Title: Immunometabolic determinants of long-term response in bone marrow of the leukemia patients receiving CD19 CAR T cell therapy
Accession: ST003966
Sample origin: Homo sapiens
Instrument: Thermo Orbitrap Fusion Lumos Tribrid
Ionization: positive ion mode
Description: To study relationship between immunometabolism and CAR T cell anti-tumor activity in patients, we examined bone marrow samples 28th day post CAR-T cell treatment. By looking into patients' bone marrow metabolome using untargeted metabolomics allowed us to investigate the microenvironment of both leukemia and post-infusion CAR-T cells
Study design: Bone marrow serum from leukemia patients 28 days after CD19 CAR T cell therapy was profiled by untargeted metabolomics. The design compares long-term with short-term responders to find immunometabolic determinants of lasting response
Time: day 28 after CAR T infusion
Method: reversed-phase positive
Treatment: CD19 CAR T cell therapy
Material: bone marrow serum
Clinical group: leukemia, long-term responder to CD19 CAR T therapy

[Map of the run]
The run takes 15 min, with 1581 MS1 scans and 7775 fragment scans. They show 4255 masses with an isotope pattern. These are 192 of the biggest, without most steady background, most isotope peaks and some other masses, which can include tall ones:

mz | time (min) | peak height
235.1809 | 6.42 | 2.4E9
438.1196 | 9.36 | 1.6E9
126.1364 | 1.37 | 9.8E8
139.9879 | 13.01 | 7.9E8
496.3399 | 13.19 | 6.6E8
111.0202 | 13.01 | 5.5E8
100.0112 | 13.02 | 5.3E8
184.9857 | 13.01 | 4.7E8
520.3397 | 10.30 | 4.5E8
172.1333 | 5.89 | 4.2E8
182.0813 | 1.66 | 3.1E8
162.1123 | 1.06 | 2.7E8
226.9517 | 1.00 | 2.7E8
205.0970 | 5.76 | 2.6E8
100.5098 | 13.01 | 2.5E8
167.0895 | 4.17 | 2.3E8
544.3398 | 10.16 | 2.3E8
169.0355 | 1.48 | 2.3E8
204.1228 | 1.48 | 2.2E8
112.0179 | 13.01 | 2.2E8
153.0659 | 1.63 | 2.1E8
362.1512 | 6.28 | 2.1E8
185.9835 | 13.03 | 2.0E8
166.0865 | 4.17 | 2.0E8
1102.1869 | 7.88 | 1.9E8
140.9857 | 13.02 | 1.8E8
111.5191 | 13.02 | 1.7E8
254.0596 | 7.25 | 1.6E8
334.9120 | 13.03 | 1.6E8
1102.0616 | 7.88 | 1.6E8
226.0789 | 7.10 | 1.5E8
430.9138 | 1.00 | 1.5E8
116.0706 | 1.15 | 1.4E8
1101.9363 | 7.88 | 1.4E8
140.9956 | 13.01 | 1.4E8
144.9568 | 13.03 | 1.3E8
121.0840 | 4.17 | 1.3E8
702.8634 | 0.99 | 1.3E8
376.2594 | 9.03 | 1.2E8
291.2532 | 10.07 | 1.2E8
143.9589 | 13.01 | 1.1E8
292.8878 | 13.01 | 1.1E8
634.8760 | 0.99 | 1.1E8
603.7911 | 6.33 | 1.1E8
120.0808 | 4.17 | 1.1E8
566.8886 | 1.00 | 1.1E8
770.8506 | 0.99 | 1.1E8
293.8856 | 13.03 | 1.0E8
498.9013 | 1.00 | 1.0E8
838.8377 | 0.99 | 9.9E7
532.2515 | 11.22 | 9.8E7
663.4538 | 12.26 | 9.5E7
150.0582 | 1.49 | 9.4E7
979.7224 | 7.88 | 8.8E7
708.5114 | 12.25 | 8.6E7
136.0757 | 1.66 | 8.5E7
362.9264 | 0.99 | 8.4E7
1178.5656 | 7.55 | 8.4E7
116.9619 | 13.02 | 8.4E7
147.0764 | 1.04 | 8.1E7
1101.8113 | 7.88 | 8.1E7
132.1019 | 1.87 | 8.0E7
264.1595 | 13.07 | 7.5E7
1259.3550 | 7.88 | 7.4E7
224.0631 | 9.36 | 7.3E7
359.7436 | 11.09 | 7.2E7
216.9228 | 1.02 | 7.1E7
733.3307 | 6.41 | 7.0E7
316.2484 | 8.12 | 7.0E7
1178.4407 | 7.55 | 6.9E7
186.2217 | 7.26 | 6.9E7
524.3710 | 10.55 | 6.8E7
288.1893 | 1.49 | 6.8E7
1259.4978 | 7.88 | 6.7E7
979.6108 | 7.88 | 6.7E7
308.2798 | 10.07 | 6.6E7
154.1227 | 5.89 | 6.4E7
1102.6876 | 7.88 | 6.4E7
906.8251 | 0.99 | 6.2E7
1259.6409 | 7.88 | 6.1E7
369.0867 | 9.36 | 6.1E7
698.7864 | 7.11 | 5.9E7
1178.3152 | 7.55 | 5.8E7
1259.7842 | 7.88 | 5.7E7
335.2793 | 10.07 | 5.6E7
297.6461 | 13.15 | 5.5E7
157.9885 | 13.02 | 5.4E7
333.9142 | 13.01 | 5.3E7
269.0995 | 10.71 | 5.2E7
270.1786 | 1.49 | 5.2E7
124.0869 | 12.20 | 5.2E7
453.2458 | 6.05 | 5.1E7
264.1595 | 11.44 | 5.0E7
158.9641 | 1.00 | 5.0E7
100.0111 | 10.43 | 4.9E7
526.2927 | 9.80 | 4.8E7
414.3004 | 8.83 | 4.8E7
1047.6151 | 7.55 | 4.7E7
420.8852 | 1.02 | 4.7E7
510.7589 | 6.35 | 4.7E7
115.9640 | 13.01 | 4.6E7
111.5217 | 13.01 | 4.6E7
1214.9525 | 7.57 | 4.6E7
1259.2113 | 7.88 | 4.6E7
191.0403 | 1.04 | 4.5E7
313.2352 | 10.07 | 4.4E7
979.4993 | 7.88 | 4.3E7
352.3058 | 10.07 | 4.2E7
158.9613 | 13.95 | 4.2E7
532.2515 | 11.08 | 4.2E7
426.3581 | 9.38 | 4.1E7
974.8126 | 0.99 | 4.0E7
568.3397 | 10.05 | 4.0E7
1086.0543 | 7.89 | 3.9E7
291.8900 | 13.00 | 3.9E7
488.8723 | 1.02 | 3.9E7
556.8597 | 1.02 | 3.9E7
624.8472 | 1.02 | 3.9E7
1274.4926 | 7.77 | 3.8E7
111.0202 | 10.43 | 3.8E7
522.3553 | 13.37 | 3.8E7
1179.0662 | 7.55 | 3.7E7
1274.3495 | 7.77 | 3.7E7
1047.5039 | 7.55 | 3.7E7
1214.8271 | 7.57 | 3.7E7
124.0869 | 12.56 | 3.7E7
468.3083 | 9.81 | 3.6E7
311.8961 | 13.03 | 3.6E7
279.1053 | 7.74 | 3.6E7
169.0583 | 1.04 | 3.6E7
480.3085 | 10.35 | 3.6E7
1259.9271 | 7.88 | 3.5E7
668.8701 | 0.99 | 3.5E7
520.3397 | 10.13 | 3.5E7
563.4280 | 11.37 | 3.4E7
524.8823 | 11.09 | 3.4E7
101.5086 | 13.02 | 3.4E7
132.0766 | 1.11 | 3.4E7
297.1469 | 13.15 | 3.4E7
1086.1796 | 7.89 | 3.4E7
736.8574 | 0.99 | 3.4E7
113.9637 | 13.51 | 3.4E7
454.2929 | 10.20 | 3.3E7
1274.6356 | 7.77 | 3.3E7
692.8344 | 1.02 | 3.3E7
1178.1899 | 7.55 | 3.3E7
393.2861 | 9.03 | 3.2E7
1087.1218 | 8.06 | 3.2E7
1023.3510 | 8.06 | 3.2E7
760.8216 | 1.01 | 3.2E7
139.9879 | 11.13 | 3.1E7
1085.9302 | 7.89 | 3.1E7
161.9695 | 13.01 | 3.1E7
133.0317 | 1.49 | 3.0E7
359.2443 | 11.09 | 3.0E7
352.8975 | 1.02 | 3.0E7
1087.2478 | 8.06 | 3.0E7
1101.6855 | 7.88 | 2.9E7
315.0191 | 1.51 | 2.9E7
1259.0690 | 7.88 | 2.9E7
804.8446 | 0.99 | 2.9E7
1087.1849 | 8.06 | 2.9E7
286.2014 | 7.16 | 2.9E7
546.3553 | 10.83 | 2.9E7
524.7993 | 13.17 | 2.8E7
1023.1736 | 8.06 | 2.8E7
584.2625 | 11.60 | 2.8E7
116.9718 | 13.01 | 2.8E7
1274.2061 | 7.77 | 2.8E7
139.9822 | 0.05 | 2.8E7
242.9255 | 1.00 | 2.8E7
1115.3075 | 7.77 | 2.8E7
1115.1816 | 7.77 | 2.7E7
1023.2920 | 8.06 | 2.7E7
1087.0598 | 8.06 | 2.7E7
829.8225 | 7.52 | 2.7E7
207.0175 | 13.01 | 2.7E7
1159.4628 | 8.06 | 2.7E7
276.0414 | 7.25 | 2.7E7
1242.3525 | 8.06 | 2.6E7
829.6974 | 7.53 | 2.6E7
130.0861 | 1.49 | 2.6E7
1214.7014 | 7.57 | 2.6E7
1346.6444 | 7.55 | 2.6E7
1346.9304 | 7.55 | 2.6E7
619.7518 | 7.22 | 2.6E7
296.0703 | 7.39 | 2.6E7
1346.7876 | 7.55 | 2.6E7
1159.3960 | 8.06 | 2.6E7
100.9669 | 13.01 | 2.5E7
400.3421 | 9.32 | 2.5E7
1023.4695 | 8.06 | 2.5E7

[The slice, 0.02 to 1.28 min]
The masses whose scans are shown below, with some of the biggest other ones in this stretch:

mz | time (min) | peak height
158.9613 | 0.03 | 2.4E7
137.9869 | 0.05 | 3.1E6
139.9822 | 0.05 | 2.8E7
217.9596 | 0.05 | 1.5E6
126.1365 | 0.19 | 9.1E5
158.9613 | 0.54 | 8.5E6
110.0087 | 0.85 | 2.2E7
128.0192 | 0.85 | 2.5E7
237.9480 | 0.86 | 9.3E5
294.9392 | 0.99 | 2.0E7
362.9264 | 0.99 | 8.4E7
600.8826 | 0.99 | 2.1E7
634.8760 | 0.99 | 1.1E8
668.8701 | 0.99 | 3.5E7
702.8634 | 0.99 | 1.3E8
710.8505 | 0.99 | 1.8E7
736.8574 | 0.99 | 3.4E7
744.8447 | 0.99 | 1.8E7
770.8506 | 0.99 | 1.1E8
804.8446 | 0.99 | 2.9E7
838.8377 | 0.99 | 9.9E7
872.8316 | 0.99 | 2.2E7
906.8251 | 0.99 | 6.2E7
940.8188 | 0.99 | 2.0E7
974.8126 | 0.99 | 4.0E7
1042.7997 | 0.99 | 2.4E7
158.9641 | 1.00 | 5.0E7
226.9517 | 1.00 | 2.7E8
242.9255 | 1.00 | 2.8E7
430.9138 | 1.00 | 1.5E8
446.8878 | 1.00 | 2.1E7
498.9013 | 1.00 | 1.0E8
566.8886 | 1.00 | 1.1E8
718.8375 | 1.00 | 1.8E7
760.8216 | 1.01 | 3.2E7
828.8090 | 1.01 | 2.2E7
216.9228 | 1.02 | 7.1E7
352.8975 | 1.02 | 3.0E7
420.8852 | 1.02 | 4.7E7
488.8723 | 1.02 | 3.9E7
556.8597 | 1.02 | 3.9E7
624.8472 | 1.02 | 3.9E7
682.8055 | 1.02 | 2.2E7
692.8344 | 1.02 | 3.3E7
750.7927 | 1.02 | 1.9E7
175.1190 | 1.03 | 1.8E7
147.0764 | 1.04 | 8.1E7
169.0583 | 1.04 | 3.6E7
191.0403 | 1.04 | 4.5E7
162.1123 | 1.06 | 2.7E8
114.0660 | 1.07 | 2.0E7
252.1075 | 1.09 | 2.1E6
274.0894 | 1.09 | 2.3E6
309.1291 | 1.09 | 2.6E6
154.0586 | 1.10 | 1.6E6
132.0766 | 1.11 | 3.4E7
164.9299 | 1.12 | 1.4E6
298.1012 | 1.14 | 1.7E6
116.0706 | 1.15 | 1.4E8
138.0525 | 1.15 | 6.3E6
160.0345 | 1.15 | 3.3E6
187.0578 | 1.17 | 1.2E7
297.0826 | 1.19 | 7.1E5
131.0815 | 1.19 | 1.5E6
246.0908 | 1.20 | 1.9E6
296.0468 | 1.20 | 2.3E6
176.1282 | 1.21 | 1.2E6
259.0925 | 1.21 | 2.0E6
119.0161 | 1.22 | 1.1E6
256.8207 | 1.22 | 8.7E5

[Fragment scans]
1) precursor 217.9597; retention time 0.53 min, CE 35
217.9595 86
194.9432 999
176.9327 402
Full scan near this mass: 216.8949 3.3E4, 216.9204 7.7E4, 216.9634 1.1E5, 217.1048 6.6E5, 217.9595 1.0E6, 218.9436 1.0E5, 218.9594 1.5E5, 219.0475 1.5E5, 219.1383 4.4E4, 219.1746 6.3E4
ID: Probably not a sample metabolite as such: salt cluster ion, C4H7NO3NaK2+. Estimated probability 0.97.

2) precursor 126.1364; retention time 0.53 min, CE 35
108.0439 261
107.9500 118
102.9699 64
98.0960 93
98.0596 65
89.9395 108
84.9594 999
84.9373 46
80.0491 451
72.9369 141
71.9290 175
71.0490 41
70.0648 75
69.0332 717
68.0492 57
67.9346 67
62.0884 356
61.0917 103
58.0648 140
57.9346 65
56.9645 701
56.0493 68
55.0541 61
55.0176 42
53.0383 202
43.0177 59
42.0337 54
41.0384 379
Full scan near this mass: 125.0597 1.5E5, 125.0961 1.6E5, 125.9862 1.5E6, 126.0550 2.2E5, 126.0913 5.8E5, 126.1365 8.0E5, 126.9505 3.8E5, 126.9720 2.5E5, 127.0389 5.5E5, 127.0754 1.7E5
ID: No formula scored well. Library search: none. The spectrum may be mixed.

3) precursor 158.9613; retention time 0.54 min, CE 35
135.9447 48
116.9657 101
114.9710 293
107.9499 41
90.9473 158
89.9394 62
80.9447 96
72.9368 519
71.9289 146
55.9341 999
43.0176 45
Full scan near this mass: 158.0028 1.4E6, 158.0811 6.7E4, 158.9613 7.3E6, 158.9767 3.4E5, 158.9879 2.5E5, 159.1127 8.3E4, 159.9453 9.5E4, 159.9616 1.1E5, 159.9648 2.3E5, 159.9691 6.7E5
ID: Reads as salt cluster ion. Estimated probability 0.80.

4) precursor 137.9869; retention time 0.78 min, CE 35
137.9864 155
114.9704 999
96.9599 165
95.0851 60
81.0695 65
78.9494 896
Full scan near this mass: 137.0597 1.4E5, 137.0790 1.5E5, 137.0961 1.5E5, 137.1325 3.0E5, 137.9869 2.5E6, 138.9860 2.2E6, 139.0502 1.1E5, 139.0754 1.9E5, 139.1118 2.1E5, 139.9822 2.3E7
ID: No formula scored well. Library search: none.

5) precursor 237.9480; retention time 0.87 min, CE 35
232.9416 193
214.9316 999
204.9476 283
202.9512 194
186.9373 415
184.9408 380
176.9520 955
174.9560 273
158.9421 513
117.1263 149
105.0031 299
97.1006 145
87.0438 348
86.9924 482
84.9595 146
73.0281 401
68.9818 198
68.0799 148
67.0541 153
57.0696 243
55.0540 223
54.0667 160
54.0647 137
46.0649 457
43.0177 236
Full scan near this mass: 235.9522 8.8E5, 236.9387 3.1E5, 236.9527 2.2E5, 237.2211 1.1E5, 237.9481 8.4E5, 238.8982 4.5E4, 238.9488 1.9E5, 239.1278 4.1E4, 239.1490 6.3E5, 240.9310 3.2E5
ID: No formula scored well. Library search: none.

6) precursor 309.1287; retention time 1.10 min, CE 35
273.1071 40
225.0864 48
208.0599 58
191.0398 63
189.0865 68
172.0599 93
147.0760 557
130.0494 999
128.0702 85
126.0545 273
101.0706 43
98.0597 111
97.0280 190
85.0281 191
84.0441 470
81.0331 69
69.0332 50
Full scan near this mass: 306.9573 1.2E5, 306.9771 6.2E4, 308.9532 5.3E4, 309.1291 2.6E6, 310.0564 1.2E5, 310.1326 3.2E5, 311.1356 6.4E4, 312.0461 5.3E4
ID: Ion C11H21N2O8+, likely [M+H]+ of C11H20N2O8; structure open. Estimated probability 0.98. Class: Carboxylic acids and derivatives.
Candidates for C11H20N2O8 [M+H]+, with the chance of each: 12% NC(=O)CCC(NCC1(O)OCC(O)C(O)C1O)C(=O)O | 10% NC(=O)CCC(NCC(=O)C(O)C(O)C(O)CO)C(=O)O | 9% NC(=O)CCC(NC(C=O)C(O)C(O)C(O)CO)C(=O)O (in silico) | 5% NC(=O)CCC(NC1OC(CO)C(O)C(O)C1O)C(=O)O | 64% something else
Peaks: 69.0332 = C4H5O+ | 81.0331 = C5H5O+ | 84.0441 = C4H6NO+ | 85.0281 = C4H5O2+ | 97.0280 = C5H5O2+ | 98.0597 = C5H8NO+ | 101.0706 = C4H9N2O+ | 126.0545 = C6H8NO2+ | 128.0702 = C6H10NO2+ | 130.0494 = C5H8NO3+ | 147.0760 = C5H11N2O3+ | 172.0599 = C7H10NO4+ | 189.0865 = C7H13N2O4+ | 208.0599 = C10H10NO4+ | 225.0864 = C10H13N2O4+ | 273.1071 = C11H17N2O6+

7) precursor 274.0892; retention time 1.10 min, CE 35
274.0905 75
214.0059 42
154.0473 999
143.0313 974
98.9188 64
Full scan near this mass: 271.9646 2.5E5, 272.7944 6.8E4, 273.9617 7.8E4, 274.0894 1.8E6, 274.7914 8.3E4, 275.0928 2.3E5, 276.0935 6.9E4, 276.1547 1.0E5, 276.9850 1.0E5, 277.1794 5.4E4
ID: Likely CC(NC(C=O)C(O)C(O)C(O)CO)C(=O)O (C9H17NO7, [M+Na]+). Estimated probability 0.80.
Candidates for C9H17NO7 [M+Na]+, with the chance of each: 80% CC(NC(C=O)C(O)C(O)C(O)CO)C(=O)O | 3% CC(NC1C(O)OC(CO)C(O)C1O)C(=O)O (in silico) | 17% something else
Peaks: 143.0313 = C4H8NaO4+ | 154.0473 = C5H9NNaO3+ | 274.0905 = C9H17NNaO7+ (precursor)

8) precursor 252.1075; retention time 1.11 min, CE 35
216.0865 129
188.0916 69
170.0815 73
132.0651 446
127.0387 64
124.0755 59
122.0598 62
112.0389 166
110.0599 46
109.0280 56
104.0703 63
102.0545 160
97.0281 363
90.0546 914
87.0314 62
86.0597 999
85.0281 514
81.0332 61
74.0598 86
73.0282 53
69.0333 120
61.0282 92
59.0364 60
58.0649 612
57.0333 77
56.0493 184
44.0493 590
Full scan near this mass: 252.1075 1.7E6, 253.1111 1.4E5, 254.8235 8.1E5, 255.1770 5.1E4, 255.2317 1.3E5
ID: Appears at about the same time as scan 7, and the two masses fit one molecule, C9H17NO7, as [M+Na]+ there and [M+H]+ here. So this ion is probably C9H18NO7+.
Candidates for C9H17NO7 [M+H]+, with the chance of each: 10% CC(NC(C=O)C(O)C(O)C(O)CO)C(=O)O | 6% N-(1-deoxy-fructopyranos-1-yl)-alanine betaine, CC(NCC1(O)OCC(O)C(O)C1O)C(=O)O | 5% N-(1-Deoxy-1-fructosyl)alanine, CC(NCC1(O)OC(CO)C(O)C1O)C(=O)O | 79% something else
Peaks: 44.0493 = C2H6N+ | 56.0493 = C3H6N+ | 57.0333 = C3H5O+ | 58.0649 = C3H8N+ | 61.0282 = C2H5O2+ | 69.0333 = C4H5O+ | 73.0282 = C3H5O2+ | 74.0598 = C3H8NO+ | 81.0332 = C5H5O+ | 85.0281 = C4H5O2+ | 86.0597 = C4H8NO+ | 90.0546 = C3H8NO2+ | 97.0281 = C5H5O2+ | 102.0545 = C4H8NO2+ | 104.0703 = C4H10NO2+ | 109.0280 = C6H5O2+ | 110.0599 = C6H8NO+ | 112.0389 = C5H6NO2+ | 122.0598 = C7H8NO+ | 124.0755 = C7H10NO+ | 127.0387 = C6H7O3+ | 132.0651 = C5H10NO3+ | 170.0815 = C8H12NO3+ | 188.0916 = C8H14NO4+ | 216.0865 = C9H14NO5+

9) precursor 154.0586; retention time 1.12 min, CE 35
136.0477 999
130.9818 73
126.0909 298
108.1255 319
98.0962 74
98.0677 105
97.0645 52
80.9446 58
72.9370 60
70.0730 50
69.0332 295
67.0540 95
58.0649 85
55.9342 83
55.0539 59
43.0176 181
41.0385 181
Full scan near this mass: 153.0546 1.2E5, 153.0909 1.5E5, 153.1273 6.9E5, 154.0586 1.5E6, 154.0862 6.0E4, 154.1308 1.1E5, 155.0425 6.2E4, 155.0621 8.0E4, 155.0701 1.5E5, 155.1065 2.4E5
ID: Tentatively Creatine, CN(CC(=O)O)C(=N)N (C4H9N3O2, [M+Na]+). A better scan would help confirm this. Estimated probability 0.67.
Candidates for C4H9N3O2 [M+Na]+, with the chance of each: 67% Creatine, CN(CC(=O)O)C(=N)N | 33% something else
Peaks: 41.0385 = C3H5+ | 43.0176 = C2H3O+ | 58.0649 = C3H8N+ | 136.0477 = C4H7N3NaO+

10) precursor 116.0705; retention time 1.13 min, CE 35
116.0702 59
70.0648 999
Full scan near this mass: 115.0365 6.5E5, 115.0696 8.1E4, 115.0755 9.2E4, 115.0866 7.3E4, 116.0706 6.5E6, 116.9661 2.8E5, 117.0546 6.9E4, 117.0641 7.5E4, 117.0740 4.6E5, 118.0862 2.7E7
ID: C5H9NO2, seen as [M+H]+; assigned to Proline, O=C(O)C1CCCN1. Estimated probability 0.90. Class: Carboxylic acids and derivatives. A better scan would help confirm this.
Candidates for C5H9NO2 [M+H]+, with the chance of each: 90% Proline, O=C(O)C1CCCN1 | 10% something else
Peaks: 70.0648 = C4H8N+ pyrrolinium (proline/pyrrolidine immonium) | 116.0702 = C5H10NO2+ (precursor)

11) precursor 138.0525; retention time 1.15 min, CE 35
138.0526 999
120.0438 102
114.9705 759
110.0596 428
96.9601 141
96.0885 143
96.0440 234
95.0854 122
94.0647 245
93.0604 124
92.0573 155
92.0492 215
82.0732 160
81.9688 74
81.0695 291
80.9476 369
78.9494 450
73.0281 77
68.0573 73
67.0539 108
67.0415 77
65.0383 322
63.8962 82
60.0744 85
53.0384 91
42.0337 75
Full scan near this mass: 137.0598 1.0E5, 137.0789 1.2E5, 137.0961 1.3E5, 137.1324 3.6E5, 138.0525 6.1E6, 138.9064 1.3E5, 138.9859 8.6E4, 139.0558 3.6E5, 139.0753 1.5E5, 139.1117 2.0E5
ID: Comes out with scan 10, and the two masses fit one molecule, C5H9NO2, as [M+H]+ there and [M+Na]+ here. So this ion is probably C5H9NNaO2+.

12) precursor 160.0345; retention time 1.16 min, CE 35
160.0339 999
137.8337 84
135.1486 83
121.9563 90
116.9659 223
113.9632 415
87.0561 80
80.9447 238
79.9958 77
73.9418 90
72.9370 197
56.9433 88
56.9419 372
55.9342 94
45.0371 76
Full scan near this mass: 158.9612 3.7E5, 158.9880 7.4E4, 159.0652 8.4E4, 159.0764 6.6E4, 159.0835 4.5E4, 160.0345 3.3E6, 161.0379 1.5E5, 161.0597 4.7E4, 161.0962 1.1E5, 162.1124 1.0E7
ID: Elutes with scan 10, and together they fit one molecule, C5H9NO2, as [M+H]+ there and [M+2Na-H]+ here. Going by this scan only: Reads as inorganic or metal-containing ion. Estimated probability 0.65.

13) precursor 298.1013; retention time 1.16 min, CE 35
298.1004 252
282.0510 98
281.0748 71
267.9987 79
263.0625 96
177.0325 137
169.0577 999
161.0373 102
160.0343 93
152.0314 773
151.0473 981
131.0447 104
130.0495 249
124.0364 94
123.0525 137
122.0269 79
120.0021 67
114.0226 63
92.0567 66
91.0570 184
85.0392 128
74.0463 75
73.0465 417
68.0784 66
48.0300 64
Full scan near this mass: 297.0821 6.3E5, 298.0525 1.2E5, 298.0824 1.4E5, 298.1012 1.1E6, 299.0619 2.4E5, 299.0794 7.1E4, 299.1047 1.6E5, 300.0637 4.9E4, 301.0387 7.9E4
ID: [M+Na]+ of C10H17N3O6; a weak lead is gamma-Glutamylglutamine, NC(=O)CCC(NC(=O)CCC(N)C(=O)O)C(=O)O or something close to it. Estimated probability 0.62. Class: Carboxylic acids and derivatives.
Candidates for C10H17N3O6 [M+Na]+, with the chance of each: 39% gamma-Glutamylglutamine, NC(=O)CCC(NC(=O)CCC(N)C(=O)O)C(=O)O | 61% something else
Peaks: 85.0392 = C3H5N2O+ | 123.0525 = C4H8N2NaO+ | 124.0364 = C4H7NNaO2+ | 130.0495 = C5H8NO3+ | 131.0447 = C4H7N2O3+ | 151.0473 = C5H8N2NaO2+ | 152.0314 = C5H7NNaO3+ | 160.0343 = C4H6N3O4+ | 169.0577 = C5H10N2NaO3+ | 298.1004 = C10H17N3NaO6+ (precursor)

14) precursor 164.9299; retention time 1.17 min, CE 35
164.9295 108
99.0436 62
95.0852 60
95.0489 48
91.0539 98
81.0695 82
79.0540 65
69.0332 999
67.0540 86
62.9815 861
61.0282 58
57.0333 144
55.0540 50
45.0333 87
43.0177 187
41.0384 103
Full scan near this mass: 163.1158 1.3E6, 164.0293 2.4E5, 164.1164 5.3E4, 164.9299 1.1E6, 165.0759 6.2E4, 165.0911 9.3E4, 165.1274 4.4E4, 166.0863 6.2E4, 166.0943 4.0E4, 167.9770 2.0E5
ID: No formula scored well. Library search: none.

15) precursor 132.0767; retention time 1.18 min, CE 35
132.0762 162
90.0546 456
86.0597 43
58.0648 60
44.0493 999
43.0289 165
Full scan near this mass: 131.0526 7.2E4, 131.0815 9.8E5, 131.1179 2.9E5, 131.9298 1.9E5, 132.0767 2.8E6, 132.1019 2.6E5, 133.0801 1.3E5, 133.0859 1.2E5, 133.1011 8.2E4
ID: Comes out with scan 9, and together they fit one molecule, C4H9N3O2, as [M+Na]+ there and [M+H]+ here. [M+H]+, C4H9N3O2, OC(=O)CN(C)C(=N)N, Creatine [level 2]. Compound class: Organic acids and derivatives / Carboxylic acids and derivatives.
Peaks: 44.0493 = C2H6N+ | 90.0546 = C3H8NO2+ | 132.0762 = C4H10N3O2+ (precursor)

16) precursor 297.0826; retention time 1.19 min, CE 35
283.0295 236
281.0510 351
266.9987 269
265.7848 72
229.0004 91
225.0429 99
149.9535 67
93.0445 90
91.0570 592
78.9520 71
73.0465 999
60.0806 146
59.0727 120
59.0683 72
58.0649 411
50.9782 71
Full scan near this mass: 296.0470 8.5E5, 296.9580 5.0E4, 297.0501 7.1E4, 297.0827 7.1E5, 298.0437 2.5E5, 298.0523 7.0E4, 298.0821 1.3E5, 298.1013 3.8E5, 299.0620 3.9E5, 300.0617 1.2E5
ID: Reads as siloxane background ion. A better scan would help confirm this. Estimated probability 0.93.

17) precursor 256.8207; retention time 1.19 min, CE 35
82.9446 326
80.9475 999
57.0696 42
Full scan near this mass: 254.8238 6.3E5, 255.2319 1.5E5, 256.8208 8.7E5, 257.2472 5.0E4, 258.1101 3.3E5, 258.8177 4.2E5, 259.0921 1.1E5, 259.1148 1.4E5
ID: Reads as inorganic or metal-containing ion. Estimated probability 0.80.

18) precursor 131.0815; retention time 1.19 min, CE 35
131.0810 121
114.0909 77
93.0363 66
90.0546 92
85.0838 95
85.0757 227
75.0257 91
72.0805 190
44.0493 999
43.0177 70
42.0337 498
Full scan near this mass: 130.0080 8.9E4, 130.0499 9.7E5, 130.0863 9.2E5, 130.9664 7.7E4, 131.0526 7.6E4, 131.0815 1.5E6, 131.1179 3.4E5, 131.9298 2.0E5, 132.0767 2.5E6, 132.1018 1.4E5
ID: Ion C5H11N2O2+, likely [M+H]+ of C5H10N2O2; structure open. Estimated probability 0.97. Class: Carboxylic acids and derivatives.
Candidates for C5H10N2O2 [M+H]+, with the chance of each: 21% 2-(1-aminoethenylamino)propanoic acid, C=C(N)NC(C)C(=O)O | 79% something else
Peaks: 42.0337 = C2H4N+ | 43.0177 = C2H3O+ | 44.0493 = C2H6N+ | 72.0805 = C4H10N+ | 85.0757 = C4H9N2+ | 90.0546 = C3H8NO2+ | 131.0810 = C5H11N2O2+ (precursor)

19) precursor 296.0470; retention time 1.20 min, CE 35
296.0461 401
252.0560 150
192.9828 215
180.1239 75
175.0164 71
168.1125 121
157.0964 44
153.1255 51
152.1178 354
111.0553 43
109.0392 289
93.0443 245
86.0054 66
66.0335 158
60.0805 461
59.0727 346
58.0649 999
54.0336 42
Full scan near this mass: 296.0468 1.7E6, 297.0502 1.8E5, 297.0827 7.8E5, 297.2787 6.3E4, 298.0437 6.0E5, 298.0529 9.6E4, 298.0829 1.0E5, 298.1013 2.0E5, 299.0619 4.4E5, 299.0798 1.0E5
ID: Ion C10H15KN3O3S+, likely [M+K]+ of C10H15N3O3S; structure open. This ion alone may not settle the call. Estimated probability 0.74.
Peaks: 54.0336 = C3H4N+ | 58.0649 = C3H8N+ | 60.0805 = C3H10N+ | 66.0335 = C4H4N+ | 86.0054 = C3H4NS+ | 93.0443 = C5H5N2+ | 109.0392 = C5H5N2O+ | 111.0553 = C5H7N2O+ | 152.1178 = C8H14N3+ | 157.0964 = C7H13N2O2+ | 168.1125 = C8H14N3O+ | 175.0164 = C5H7N2O3S+ | 192.9828 = C6H6KN2OS+ | 252.0560 = C9H15KN3OS+ | 296.0461 = C10H15KN3O3S+ (precursor)

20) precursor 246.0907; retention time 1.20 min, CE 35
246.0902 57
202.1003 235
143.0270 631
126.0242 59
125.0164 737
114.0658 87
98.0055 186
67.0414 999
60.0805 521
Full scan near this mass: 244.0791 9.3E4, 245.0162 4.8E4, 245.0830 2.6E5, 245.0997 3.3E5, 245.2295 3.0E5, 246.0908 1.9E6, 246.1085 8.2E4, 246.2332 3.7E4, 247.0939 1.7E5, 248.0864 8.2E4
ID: Ion C9H16N3O3S+, likely [M]+ of C9H16N3O3S; structure open. Estimated probability 0.80. Class: Carboxylic acids and derivatives.
Candidates, with the chance of each: 27% C[N+](C)(C)C(C(=O)[O-])C(O)c1c[nH]c(=S)[nH]1 as [M+H]+ | 21% C[N+](C)(C)C(Cc1cnc(SO)[nH]1)C(=O)O as [M]+ | 52% something else
Peaks: 60.0805 = C3H10N+ | 98.0055 = C4H4NS+ | 114.0658 = C4H8N3O+ | 125.0164 = C5H5N2S+ | 143.0270 = C5H7N2OS+ | 202.1003 = C8H16N3OS+ | 246.0902 = C9H16N3O3S+ (precursor)

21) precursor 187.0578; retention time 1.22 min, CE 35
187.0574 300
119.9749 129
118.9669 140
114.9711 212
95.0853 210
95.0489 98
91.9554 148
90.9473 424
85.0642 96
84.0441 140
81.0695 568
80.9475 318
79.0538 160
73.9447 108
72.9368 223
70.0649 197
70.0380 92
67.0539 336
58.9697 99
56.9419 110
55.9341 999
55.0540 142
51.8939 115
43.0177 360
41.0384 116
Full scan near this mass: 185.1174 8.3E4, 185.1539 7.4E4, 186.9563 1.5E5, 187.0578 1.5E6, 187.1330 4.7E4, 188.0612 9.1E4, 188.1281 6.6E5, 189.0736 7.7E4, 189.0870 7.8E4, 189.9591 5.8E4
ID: Small ions: 85.0642 C5H9O+, 84.0441 C4H6NO+, 79.0538 C6H7+, 67.0539 C5H7+, 55.0540 C4H7+, 43.0177 C2H3O+, 41.0384 C3H5+. No formula scored well. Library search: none.

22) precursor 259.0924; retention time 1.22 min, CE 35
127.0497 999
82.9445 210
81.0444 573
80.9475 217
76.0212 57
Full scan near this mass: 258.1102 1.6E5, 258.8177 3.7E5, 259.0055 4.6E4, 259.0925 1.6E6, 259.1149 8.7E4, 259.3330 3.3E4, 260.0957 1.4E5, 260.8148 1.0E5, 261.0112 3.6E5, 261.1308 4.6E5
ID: Ion C10H15N2O6+, likely [M+H]+ of C10H14N2O6; structure open. Estimated probability 0.96.
Candidates for C10H14N2O6 [M+H]+, with the chance of each: 23% Imidazoleacetic acid riboside, O=C(O)Cc1cn(C2OC(CO)C(O)C2O)cn1 | 77% something else
Peaks: 81.0444 = C4H5N2+ | 127.0497 = C5H7N2O2+

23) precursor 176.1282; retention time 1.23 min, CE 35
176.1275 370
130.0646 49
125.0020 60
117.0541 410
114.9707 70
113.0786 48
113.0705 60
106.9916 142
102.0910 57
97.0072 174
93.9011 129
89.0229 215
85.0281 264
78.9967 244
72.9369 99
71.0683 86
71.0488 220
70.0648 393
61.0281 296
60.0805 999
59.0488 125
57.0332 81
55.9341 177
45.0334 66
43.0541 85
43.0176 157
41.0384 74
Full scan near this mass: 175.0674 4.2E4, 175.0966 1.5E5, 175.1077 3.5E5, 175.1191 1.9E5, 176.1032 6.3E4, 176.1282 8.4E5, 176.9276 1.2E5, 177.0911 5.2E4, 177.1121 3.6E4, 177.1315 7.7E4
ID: Ion C8H18NO3+, likely [M+H]+ of C8H17NO3; structure open. Estimated probability 0.79.
Peaks: 41.0384 = C3H5+ | 43.0176 = C2H3O+ | 43.0541 = C3H7+ | 45.0334 = C2H5O+ | 57.0332 = C3H5O+ | 59.0488 = C3H7O+ | 60.0805 = C3H10N+ | 61.0281 = C2H5O2+ | 70.0648 = C4H8N+ | 71.0488 = C4H7O+ | 85.0281 = C4H5O2+ | 89.0229 = C3H5O3+ | 102.0910 = C5H12NO+ | 117.0541 = C5H9O3+ | 176.1275 = C8H18NO3+ (precursor)

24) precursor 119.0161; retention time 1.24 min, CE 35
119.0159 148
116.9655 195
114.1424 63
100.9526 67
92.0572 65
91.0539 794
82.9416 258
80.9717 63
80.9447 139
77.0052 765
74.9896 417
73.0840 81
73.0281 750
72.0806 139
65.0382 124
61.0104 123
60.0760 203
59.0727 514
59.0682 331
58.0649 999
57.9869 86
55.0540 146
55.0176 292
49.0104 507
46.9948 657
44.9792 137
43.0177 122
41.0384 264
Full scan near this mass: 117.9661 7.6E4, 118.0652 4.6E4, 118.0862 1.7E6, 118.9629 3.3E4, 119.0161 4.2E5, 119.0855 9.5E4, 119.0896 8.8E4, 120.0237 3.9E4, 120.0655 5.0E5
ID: Losses from the precursor: C2H2O to 77.0052. Small ions: 73.0281 C3H5O2+, 55.0540 C4H7+, 55.0176 C3H3O+, 43.0177 C2H3O+, 41.0384 C3H5+. No formula scored well. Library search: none.

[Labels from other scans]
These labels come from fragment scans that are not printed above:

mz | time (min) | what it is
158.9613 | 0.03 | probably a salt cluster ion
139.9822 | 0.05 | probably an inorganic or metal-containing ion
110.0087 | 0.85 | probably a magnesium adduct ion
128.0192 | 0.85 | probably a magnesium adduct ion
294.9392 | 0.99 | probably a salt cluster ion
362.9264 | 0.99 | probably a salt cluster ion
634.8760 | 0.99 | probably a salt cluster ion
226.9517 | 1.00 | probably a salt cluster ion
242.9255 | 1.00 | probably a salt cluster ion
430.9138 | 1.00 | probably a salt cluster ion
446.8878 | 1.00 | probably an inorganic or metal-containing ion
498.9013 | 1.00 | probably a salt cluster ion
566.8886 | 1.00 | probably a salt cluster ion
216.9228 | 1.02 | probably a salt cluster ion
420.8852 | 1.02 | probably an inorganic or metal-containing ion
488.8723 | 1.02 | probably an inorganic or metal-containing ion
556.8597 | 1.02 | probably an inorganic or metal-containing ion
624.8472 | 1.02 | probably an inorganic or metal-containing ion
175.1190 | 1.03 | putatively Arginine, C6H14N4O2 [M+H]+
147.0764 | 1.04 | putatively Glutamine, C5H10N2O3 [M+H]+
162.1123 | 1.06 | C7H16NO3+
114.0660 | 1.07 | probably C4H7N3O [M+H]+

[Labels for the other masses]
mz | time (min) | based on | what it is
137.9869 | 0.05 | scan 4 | unassigned
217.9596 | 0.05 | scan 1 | probably a salt cluster ion
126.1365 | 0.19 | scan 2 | unassigned
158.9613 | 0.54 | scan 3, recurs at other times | probably a salt cluster ion (perhaps background, or a peak's tail)
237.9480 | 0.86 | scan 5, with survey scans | probably an isotope peak of 235.9521
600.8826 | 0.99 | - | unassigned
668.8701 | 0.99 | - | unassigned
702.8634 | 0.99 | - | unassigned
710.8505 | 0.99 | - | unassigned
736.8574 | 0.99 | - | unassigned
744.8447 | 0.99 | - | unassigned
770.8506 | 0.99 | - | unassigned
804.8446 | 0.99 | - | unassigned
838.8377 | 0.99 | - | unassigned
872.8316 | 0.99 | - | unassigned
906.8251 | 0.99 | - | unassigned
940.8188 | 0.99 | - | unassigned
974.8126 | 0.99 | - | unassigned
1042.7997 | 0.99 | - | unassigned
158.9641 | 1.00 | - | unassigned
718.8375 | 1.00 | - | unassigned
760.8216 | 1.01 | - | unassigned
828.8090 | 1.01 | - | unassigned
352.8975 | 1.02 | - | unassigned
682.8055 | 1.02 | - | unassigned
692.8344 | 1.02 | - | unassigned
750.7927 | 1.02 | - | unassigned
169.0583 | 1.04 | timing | probably [M+Na]+ of the molecule that gives 147.0764 (putatively Glutamine)
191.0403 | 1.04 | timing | probably [M+2Na-H]+ of the molecule that gives 147.0764 (putatively Glutamine)
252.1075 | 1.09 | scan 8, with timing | probably [M+H]+ of the molecule that gives 274.0894 (likely CC(NC(C=O)C(O)C(O)C(O)CO)C(=O)O)
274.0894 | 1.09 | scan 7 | likely CC(NC(C=O)C(O)C(O)C(O)CO)C(=O)O, C9H17NO7 [M+Na]+
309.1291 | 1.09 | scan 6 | probably C11H20N2O8 [M+H]+
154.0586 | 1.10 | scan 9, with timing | probably [M+Na]+ of the molecule that gives 132.0766 (putatively Creatine)
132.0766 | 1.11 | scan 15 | putatively Creatine, C4H9N3O2 [M+H]+
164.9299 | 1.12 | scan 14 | unassigned
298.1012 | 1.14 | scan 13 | tentatively gamma-Glutamylglutamine or an isomer, C10H17N3O6 [M+Na]+
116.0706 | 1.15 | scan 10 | likely Proline, C5H9NO2 [M+H]+
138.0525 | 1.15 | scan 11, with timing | probably [M+Na]+ of the molecule that gives 116.0706 (likely Proline)
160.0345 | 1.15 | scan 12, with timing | probably [M+2Na-H]+ of the molecule that gives 116.0706 (likely Proline)
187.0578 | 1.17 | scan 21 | unassigned
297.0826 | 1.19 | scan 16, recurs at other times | probably a siloxane background ion (perhaps background, or a peak's tail)
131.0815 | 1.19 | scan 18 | probably C5H10N2O2 [M+H]+
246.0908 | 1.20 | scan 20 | probably C9H16N3O3S [M]+
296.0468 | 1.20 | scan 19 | probably C10H15N3O3S [M+K]+
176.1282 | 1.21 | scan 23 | probably C8H17NO3 [M+H]+
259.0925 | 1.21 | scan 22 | probably C10H14N2O6 [M+H]+
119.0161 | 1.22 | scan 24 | unassigned
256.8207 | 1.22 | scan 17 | probably an inorganic or metal-containing ion

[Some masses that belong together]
- At 1.04 min, 3 masses probably come from one molecule, putatively Glutamine (C5H10N2O3): 147.0764 [M+H]+, 169.0583 [M+Na]+ and 191.0403 [M+2Na-H]+.
- At 1.09 min, 2 masses probably come from one molecule, likely CC(NC(C=O)C(O)C(O)C(O)CO)C(=O)O (C9H17NO7): 274.0894 [M+Na]+ and 252.1075 [M+H]+.
- At 1.11 min, 2 masses probably come from one molecule, putatively Creatine (C4H9N3O2): 132.0766 [M+H]+ and 154.0586 [M+Na]+.
- At 1.15 min, 3 masses probably come from one molecule, likely Proline (C5H9NO2): 116.0706 [M+H]+, 138.0525 [M+Na]+ and 160.0345 [M+2Na-H]+.